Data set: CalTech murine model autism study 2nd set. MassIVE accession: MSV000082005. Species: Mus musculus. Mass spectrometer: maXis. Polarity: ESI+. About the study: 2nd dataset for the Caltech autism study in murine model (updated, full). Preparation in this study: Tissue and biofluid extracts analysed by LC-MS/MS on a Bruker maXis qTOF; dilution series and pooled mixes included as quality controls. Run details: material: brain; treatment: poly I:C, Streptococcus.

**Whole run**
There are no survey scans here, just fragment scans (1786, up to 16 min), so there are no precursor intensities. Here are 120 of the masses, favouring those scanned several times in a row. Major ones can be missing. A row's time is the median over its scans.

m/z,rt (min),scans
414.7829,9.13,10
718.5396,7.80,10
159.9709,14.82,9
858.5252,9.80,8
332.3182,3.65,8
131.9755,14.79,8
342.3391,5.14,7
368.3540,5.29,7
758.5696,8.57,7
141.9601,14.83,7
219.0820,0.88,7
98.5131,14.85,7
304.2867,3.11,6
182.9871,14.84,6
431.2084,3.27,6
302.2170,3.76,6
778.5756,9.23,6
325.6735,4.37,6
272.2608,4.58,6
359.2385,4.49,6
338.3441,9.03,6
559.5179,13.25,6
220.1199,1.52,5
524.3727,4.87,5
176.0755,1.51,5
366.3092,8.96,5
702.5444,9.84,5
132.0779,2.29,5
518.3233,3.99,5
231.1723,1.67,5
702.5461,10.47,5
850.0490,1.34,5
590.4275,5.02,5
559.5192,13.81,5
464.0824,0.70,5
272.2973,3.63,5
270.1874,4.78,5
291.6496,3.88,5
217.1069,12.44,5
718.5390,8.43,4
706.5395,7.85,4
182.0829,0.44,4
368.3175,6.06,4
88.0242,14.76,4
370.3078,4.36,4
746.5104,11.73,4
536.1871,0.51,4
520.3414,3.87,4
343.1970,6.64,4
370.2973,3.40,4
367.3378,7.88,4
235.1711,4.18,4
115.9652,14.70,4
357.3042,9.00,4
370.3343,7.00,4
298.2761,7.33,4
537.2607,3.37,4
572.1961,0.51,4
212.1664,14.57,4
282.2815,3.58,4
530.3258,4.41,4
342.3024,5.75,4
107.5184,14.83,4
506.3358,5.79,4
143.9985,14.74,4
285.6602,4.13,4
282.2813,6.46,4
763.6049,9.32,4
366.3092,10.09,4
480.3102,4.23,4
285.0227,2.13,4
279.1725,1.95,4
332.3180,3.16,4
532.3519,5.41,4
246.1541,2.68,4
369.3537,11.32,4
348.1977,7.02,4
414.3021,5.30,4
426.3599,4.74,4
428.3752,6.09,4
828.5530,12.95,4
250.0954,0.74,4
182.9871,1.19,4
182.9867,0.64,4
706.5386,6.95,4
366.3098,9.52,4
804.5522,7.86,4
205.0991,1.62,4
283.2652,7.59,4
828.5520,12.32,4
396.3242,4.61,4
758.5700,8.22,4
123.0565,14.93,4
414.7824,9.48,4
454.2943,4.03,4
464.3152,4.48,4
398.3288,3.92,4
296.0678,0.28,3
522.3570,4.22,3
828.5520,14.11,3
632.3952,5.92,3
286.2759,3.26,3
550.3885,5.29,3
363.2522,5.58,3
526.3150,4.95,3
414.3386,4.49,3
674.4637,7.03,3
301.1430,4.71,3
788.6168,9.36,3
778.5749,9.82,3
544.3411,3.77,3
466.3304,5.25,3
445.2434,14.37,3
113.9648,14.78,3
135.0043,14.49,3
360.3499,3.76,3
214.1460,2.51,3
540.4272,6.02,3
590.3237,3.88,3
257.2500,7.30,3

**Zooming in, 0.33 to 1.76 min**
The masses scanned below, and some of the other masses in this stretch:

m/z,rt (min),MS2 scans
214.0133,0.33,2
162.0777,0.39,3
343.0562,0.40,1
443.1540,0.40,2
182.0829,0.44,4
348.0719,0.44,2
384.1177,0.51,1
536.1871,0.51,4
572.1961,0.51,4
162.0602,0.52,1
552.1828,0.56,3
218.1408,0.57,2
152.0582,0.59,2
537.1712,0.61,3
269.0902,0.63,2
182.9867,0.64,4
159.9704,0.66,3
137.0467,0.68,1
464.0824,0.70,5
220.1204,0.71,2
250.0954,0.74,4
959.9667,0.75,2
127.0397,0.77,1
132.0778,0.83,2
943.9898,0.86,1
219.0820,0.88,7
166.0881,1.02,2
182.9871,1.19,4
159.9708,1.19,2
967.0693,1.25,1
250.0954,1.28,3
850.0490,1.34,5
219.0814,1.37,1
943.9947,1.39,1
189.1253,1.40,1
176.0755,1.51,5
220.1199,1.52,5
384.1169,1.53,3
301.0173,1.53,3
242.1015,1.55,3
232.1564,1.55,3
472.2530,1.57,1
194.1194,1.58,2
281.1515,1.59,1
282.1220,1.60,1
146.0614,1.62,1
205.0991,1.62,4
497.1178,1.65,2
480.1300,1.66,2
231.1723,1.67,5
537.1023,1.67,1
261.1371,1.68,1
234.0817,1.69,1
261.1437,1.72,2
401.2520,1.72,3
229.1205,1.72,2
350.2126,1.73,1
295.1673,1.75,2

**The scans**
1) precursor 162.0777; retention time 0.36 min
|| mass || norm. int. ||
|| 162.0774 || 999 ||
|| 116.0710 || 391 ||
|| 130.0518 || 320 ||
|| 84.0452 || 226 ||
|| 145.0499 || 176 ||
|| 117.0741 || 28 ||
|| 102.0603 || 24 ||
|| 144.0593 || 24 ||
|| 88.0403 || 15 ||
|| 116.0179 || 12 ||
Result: C6H12NO4+; most likely C6H11NO4 as [M+H]+. No structure assigned. Likely class: Carboxylic acids and derivatives.
Peak assignments: m/z 162.0774 C6H12NO4+ (precursor) | m/z 145.0499 C6H9O4+ | m/z 130.0518 C5H8NO3+ | m/z 116.0710 C5H10NO2+ | m/z 84.0452 C4H6NO+

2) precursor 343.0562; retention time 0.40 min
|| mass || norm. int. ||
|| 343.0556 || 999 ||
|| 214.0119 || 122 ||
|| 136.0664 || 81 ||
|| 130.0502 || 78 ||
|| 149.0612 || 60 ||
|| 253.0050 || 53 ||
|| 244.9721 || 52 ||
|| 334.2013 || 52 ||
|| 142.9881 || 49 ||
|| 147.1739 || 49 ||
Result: Neutral losses: C5H7NO3 to 214.0119.

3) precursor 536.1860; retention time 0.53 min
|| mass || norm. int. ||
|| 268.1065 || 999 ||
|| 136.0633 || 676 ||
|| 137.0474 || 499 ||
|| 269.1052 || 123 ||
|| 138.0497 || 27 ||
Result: Tentative formulas, best first: C17H35N3O14P+ 0.12.

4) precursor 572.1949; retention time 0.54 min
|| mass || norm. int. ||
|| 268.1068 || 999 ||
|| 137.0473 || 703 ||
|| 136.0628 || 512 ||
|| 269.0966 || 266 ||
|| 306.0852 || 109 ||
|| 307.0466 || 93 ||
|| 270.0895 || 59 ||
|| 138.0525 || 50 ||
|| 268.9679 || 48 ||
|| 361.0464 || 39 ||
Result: Tentative formulas, best first: C23H35NNaO14+ 0.12.

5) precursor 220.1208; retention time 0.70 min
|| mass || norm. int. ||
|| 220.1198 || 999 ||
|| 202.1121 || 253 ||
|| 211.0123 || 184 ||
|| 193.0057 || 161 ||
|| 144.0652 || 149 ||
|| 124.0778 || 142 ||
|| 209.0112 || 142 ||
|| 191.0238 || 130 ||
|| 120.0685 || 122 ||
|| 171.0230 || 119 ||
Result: The ion is C9H18NO5+. This scan alone may not settle the call.

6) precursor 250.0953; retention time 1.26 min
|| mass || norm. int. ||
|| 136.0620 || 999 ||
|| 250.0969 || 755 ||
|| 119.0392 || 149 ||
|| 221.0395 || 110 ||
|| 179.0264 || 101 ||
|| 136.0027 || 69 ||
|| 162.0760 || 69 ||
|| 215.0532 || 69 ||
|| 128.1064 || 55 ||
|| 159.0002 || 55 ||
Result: C10H12N5O3+; most likely C10H11N5O3 as [M+H]+. No structure assigned. This scan alone may not settle the call.
Possible structures for C10H11N5O3 [M+H]+ (probability): Nc1ncnc2c1ncn2C1OC(CO)C=C1O: 9% | Nc1ncnc2c1ncn2C1C=C(O)C(CO)O1 (in silico): 5% | Nc1ncnc2c1ncn2C1OC(CO)C2OC21: 3% | none of these: 83%
Peak assignments: m/z 250.0969 C10H12N5O3+ (precursor) | m/z 136.0620 C5H6N5+

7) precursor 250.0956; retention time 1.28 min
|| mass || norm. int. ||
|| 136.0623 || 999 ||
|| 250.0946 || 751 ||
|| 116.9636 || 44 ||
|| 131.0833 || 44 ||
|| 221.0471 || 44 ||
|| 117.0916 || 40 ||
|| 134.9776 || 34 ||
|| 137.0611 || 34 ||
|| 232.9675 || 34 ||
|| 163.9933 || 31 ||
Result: Best ion formula, uncertain: C10H12N5O3+. This scan alone may not settle the call.
Possible structures for C10H11N5O3 [M+H]+ (probability): Nc1ncnc2c1ncn2C1OC(CO)C=C1O: 7% | Nc1ncnc2c1ncn2C1C=C(O)C(CO)O1 (in silico): 4% | none of these: 89%
Peak assignments: m/z 250.0946 C10H12N5O3+ (precursor) | m/z 136.0623 C5H6N5+

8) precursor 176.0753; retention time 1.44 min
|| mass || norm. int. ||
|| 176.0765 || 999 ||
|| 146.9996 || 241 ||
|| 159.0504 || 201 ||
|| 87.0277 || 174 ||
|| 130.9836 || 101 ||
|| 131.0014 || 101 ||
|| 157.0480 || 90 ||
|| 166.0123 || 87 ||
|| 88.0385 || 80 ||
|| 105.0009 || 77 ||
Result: The ion is C7H14NO2S+. This scan alone may not settle the call.

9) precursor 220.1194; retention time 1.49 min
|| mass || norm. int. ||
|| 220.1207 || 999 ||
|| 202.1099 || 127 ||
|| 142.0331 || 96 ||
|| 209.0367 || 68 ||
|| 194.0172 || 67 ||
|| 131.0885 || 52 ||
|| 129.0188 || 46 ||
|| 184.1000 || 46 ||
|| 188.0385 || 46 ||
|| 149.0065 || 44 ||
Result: The ion is C9H18NO5+. This scan alone may not settle the call.

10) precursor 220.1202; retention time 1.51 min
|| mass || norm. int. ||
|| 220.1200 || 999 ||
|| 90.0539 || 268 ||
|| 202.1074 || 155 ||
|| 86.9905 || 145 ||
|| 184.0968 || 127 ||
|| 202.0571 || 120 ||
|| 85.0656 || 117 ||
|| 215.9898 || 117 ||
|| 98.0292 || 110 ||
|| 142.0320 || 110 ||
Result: C9H18NO5+; most likely C9H17NO5 as [M+H]+. No structure assigned.

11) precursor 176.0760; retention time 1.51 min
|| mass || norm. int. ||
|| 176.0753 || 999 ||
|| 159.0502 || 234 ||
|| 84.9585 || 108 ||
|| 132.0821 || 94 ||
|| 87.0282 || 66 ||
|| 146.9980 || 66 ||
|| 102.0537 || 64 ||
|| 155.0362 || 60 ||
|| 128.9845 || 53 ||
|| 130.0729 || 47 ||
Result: The ion is C7H14NO2S+. This scan alone may not settle the call.

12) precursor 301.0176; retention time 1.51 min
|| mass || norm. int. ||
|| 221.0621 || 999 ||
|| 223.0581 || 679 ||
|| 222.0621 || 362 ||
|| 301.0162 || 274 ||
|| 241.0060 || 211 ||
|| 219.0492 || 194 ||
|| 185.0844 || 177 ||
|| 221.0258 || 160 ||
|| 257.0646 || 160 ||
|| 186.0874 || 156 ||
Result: Neutral losses: SO3 to 221.0621.

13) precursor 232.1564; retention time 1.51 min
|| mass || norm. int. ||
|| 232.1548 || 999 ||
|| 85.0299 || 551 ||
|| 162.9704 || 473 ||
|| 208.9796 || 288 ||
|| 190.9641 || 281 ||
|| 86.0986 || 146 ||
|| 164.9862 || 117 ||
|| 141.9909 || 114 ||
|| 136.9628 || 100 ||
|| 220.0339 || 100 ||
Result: The ion is C11H22NO4+. This scan alone may not settle the call.

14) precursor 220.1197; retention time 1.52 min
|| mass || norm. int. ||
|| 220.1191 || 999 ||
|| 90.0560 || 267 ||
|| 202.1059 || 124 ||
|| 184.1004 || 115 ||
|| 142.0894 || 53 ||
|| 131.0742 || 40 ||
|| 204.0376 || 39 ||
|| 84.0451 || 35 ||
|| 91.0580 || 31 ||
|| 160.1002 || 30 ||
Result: Tentatively pantothenic acid, CC(C)(CO)C(O)C(=O)NCCC(=O)O (C9H17NO5, [M+H]+).

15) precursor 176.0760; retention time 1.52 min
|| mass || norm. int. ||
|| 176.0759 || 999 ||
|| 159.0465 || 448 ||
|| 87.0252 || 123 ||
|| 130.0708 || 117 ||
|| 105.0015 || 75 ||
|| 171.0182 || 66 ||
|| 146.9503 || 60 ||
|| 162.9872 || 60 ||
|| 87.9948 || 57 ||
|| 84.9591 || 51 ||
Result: C7H14NO2S+; most likely C7H13NO2S as [M+H]+. No structure assigned. Likely class: Carboxylic acids and derivatives. This scan alone may not settle the call.
Possible structures for C7H13NO2S [M+H]+ (probability): 2-propyl-1,3-thiazolidine-4-carboxylic acid, CCCC1NC(C(=O)O)CS1: 19% | 2-propan-2-yl-1,3-thiazolidine-4-carboxylic acid, CC(C)C1NC(C(=O)O)CS1: 6% | 5,6-dimethylthiomorpholine-3-carboxylic acid, CC1NC(C(=O)O)CSC1C: 4% | none of these: 71%
Peak assignments: m/z 176.0759 C7H14NO2S+ (precursor) | m/z 159.0465 C7H11O2S+ | m/z 130.0708 C6H12NS+ | m/z 105.0015 C3H5O2S+

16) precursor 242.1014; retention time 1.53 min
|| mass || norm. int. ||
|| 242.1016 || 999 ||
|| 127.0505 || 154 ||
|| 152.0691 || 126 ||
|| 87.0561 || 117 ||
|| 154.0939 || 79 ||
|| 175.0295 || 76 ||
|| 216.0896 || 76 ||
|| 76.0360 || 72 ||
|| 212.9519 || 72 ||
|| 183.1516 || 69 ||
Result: Comes out with scan 14, and together they fit one molecule, C9H17NO5, as [M+H]+ there and [M+Na]+ here. So this ion is probably C9H17NNaO5+.

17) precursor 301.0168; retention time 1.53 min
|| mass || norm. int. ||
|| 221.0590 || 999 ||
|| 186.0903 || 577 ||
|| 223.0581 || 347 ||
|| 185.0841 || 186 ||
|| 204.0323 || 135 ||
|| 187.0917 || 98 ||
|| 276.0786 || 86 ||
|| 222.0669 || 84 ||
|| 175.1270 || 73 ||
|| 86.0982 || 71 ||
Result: Neutral losses: SO3 to 221.0590. Small ions: 86.0982 C5H12N+.

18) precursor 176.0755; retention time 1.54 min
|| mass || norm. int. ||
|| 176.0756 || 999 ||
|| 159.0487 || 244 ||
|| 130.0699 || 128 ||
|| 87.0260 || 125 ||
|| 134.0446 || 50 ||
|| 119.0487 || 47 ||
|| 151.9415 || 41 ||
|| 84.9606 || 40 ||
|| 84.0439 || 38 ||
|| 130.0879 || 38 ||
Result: C7H14NO2S+; most likely C7H13NO2S as [M+H]+. No structure assigned. Likely class: Carboxylic acids and derivatives. This scan alone may not settle the call.
Possible structures for C7H13NO2S [M+H]+ (probability): 2-propyl-1,3-thiazolidine-4-carboxylic acid, CCCC1NC(C(=O)O)CS1: 19% | 2-propan-2-yl-1,3-thiazolidine-4-carboxylic acid, CC(C)C1NC(C(=O)O)CS1: 6% | 5,6-dimethylthiomorpholine-3-carboxylic acid, CC1NC(C(=O)O)CSC1C: 4% | none of these: 71%
Peak assignments: m/z 176.0756 C7H14NO2S+ (precursor) | m/z 159.0487 C7H11O2S+ | m/z 130.0879 C6H12NO2+ | m/z 130.0699 C6H12NS+ | m/z 87.0260 C4H7S+ | m/z 84.0439 C4H6NO+

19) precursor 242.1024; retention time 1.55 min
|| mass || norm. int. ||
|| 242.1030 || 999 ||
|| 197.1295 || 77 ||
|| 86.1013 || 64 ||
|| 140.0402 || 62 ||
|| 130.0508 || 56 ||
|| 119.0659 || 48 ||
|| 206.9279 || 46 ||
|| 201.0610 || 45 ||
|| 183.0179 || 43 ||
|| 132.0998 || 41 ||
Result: Elutes with scan 14, and together they fit one molecule, C9H17NO5, as [M+H]+ there and [M+Na]+ here. So this ion is probably C9H17NNaO5+.

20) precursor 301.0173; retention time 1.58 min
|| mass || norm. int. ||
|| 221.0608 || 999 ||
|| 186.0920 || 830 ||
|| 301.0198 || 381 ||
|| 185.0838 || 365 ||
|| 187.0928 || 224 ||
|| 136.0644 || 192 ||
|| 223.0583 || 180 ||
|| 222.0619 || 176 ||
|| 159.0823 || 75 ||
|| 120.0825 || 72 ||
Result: Neutral losses: SO3 to 221.0608.

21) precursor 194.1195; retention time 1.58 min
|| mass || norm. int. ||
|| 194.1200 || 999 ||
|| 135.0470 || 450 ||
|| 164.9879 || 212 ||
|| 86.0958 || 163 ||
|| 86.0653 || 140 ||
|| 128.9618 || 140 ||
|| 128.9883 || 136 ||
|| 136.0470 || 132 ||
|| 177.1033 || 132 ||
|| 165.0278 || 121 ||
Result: Best ion formula, uncertain: C11H16NO2+. This scan alone may not settle the call. Some main peaks are unassigned, so the spectrum may be mixed.

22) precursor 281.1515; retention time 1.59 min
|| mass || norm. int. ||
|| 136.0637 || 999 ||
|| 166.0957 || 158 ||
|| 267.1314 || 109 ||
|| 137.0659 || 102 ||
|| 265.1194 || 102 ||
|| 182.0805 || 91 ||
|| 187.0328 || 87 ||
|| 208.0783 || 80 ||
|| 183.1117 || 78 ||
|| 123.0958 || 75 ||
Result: Tentatively Tyrosyl-Valine, CC(C)C(NC(=O)C(N)Cc1ccc(O)cc1)C(=O)O or a related isomer (C14H20N2O4, [M+H]+). Likely class: Carboxylic acids and derivatives. This scan alone may not settle the call.
Possible structures for C14H20N2O4 [M+H]+ (probability): Tyrosyl-Valine, CC(C)C(NC(=O)C(N)Cc1ccc(O)cc1)C(=O)O: 16% | CCCC(NC(=O)C(N)Cc1ccc(O)cc1)C(=O)O (in silico): 3% | none of these: 81%
Peak assignments: m/z 265.1194 C13H17N2O4+ | m/z 183.1117 C9H15N2O2+ | m/z 182.0805 C9H12NO3+

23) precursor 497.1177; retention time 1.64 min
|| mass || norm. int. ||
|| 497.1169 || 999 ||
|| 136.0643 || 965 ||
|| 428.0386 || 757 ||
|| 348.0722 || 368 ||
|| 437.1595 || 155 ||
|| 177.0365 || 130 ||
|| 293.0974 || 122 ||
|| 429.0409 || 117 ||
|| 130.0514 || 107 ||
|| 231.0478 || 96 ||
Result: Best ion formula, uncertain: C18H22N6O9P+. This scan alone may not settle the call.
Possible structures for C18H21N6O9P [M+H]+ (probability): 2-Amino-3-hydroxy-4-methylbenzoyl-AMP, Cc1ccc(C(=O)OP(=O)(O)OCC2OC(n3cnc4c(N)ncnc43)C(O)C2O)c(N)c1O: 25% | Cc1ncc(COP(=O)(O)OC2C(CO)OC(n3cnc4c(N)ncnc43)C2O)c(C=O)c1O: 4% | none of these: 71%
Peak assignments: m/z 497.1169 C18H22N6O9P+ (precursor) | m/z 130.0514 C5H8NO3+

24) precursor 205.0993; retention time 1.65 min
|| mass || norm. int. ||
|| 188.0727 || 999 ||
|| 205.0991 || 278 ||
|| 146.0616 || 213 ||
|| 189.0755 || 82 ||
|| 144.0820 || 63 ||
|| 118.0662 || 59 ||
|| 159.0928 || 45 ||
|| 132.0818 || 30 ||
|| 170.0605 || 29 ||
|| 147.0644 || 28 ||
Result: Likely Tryptophan, NC(Cc1c[nH]c2ccccc12)C(=O)O (C11H12N2O2, [M+H]+). Likely class: Indoles and derivatives.
Possible structures for C11H12N2O2 [M+H]+ (probability): Tryptophan, NC(Cc1c[nH]c2ccccc12)C(=O)O: 84% | none of these: 16%
Peak assignments: m/z 205.0991 C11H13N2O2+ (precursor) | m/z 188.0727 C11H10NO2+ | m/z 159.0928 C10H11N2+ tryptophan immonium | m/z 146.0616 C9H8NO+ | m/z 144.0820 C10H10N+ | m/z 118.0662 C8H8N+

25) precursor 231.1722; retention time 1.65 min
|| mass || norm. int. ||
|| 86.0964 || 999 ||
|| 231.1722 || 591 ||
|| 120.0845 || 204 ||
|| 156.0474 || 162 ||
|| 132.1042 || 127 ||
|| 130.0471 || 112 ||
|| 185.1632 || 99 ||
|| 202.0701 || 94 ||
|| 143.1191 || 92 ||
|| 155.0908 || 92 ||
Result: C11H23N2O3+; most likely C11H22N2O3 as [M+H]+. No structure assigned. Likely class: Carboxylic acids and derivatives.
Peak assignments: m/z 231.1722 C11H23N2O3+ (precursor) | m/z 143.1191 C7H15N2O+ | m/z 132.1042 C6H14NO2+ | m/z 86.0964 C5H12N+

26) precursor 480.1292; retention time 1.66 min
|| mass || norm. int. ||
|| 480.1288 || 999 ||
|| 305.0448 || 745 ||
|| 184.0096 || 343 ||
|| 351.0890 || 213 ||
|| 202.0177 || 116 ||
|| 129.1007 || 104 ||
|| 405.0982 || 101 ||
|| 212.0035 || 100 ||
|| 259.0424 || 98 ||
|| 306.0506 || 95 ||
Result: C17H26N3O11S+; most likely C17H25N3O11S as [M+H]+. No structure assigned. Likely class: Carboxylic acids and derivatives.
Peak assignments: m/z 480.1288 C17H26N3O11S+ (precursor) | m/z 405.0982 C15H21N2O9S+ | m/z 351.0890 C12H19N2O8S+ | m/z 305.0448 C10H13N2O7S+ | m/z 202.0177 C7H8NO4S+ | m/z 184.0096 C3H6NO8+

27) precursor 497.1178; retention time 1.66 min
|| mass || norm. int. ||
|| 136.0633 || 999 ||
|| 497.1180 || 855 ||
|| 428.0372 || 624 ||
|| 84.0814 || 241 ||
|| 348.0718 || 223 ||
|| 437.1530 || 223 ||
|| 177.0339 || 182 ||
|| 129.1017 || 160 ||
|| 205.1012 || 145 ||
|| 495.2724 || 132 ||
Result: Best ion formula, uncertain: C18H22N6O9P+. This scan alone may not settle the call.
Possible structures for C18H21N6O9P [M+H]+ (probability): 2-Amino-3-hydroxy-4-methylbenzoyl-AMP, Cc1ccc(C(=O)OP(=O)(O)OCC2OC(n3cnc4c(N)ncnc43)C(O)C2O)c(N)c1O: 25% | Cc1ncc(COP(=O)(O)OC2C(CO)OC(n3cnc4c(N)ncnc43)C2O)c(C=O)c1O: 4% | none of these: 71%
Peak assignments: m/z 497.1180 C18H22N6O9P+ (precursor) | m/z 84.0814 C5H10N+

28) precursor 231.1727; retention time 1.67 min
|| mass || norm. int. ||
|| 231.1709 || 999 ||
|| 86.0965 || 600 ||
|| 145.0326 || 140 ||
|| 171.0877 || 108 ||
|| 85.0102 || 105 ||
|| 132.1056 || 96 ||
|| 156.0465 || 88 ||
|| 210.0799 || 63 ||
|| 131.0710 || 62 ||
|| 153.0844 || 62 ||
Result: The ion is C11H23N2O3+. This scan alone may not settle the call.

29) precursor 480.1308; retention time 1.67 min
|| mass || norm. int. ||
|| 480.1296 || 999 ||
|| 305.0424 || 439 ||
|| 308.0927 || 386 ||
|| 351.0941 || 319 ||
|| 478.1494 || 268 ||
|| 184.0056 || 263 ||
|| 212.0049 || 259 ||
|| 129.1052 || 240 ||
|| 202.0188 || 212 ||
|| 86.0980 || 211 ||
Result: C17H26N3O11S+; most likely C17H25N3O11S as [M+H]+. No structure assigned. Likely class: Carboxylic acids and derivatives. This scan alone may not settle the call.
Peak assignments: m/z 480.1296 C17H26N3O11S+ (precursor) | m/z 212.0049 C4H6NO9+ | m/z 86.0980 C5H12N+

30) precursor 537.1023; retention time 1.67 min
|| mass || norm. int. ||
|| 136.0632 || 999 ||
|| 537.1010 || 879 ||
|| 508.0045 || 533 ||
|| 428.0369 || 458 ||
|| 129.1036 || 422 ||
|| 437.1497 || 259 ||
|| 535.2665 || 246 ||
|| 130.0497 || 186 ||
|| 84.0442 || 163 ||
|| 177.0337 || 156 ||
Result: Unassigned.

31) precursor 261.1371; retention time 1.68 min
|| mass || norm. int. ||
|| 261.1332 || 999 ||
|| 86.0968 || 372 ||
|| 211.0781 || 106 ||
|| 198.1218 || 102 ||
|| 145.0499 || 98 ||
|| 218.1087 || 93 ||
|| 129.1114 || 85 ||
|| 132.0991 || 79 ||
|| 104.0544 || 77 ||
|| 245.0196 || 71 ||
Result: Small ions: 86.0968 C5H12N+. Often a marker: 86.0968 (leucine or isoleucine immonium); isomers are possible.

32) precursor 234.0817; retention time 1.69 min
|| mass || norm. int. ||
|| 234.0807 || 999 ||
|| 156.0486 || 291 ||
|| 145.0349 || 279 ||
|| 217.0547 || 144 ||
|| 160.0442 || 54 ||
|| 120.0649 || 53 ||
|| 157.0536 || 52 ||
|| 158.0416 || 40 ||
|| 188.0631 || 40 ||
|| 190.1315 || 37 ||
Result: Neutral losses: NH3 to 217.0547. Small ions: 120.0649 C4H10NO3+.

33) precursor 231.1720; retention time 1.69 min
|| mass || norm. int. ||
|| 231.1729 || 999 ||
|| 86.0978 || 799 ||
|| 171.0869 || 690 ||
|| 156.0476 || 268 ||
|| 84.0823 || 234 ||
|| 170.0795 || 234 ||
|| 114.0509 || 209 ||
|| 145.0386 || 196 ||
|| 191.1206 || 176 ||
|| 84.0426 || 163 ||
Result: The ion is C11H23N2O3+. This scan alone may not settle the call.

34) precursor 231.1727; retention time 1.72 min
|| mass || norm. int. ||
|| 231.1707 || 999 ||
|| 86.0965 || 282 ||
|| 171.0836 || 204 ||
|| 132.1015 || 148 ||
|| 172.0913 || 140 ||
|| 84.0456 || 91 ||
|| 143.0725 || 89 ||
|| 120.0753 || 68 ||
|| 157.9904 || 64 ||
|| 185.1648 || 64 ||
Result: Best ion formula, uncertain: C11H23N2O3+. This scan alone may not settle the call.

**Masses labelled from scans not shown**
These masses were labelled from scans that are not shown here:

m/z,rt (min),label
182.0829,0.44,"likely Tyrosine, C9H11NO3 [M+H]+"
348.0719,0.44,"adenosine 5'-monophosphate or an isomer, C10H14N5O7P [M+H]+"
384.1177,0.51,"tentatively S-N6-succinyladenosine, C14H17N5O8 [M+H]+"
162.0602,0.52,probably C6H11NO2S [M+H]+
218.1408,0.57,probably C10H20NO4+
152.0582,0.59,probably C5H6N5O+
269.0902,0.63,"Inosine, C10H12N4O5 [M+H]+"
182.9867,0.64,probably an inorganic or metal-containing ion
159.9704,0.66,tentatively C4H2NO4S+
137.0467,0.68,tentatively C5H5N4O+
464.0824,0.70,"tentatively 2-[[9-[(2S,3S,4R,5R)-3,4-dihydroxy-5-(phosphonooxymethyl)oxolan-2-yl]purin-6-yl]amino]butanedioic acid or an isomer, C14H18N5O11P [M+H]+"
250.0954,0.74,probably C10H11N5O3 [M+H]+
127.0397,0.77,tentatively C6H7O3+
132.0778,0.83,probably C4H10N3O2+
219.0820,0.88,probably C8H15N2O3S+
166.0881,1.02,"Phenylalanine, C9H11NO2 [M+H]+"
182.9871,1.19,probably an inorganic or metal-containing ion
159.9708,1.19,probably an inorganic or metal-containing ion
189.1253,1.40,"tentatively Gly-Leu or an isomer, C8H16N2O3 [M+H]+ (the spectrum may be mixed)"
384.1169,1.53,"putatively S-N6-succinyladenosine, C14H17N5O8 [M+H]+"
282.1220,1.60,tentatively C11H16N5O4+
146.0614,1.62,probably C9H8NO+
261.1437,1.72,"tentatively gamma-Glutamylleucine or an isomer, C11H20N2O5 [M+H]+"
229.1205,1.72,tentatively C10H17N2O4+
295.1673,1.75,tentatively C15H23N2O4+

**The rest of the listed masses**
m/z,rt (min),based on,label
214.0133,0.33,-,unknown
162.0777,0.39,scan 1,probably C6H11NO4 [M+H]+
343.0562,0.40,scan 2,unknown
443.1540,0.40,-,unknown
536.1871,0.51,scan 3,unknown
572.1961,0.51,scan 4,unknown
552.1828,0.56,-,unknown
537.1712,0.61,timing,probably [2M+H]+ of the molecule that gives 269.0902 (Inosine)
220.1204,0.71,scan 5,probably C9H18NO5+
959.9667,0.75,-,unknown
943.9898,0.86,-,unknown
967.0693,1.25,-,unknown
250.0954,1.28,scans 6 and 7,probably C10H11N5O3 [M+H]+
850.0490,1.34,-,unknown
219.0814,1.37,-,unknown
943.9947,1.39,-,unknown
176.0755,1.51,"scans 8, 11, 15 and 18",probably C7H13NO2S [M+H]+
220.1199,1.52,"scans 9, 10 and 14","tentatively pantothenic acid, C9H17NO5 [M+H]+"
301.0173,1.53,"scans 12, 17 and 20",unknown
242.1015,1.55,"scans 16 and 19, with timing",probably [M+Na]+ of the molecule that gives 220.1199 (tentatively pantothenic acid)
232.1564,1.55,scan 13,probably C11H22NO4+
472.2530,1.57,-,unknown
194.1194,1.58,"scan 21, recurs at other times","tentatively C11H16NO2+ (the spectrum may be mixed) (perhaps background, or a peak's tail)"
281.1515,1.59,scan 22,"tentatively Tyrosyl-Valine or an isomer, C14H20N2O4 [M+H]+"
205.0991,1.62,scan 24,"likely Tryptophan, C11H12N2O2 [M+H]+"
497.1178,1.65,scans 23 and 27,tentatively C18H22N6O9P+
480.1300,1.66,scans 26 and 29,probably C17H25N3O11S [M+H]+
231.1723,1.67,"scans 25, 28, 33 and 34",probably C11H22N2O3 [M+H]+
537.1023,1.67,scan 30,unknown
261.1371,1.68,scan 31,unknown
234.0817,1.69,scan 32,unknown
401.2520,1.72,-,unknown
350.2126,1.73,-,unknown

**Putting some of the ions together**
- At 0.63 min, 2 masses probably come from one molecule, Inosine (C10H12N4O5): 269.0902 [M+H]+ and 537.1712 [2M+H]+.
- At 1.52 min, 2 masses probably come from one molecule, tentatively pantothenic acid (C9H17NO5): 220.1199 [M+H]+ and 242.1015 [M+Na]+.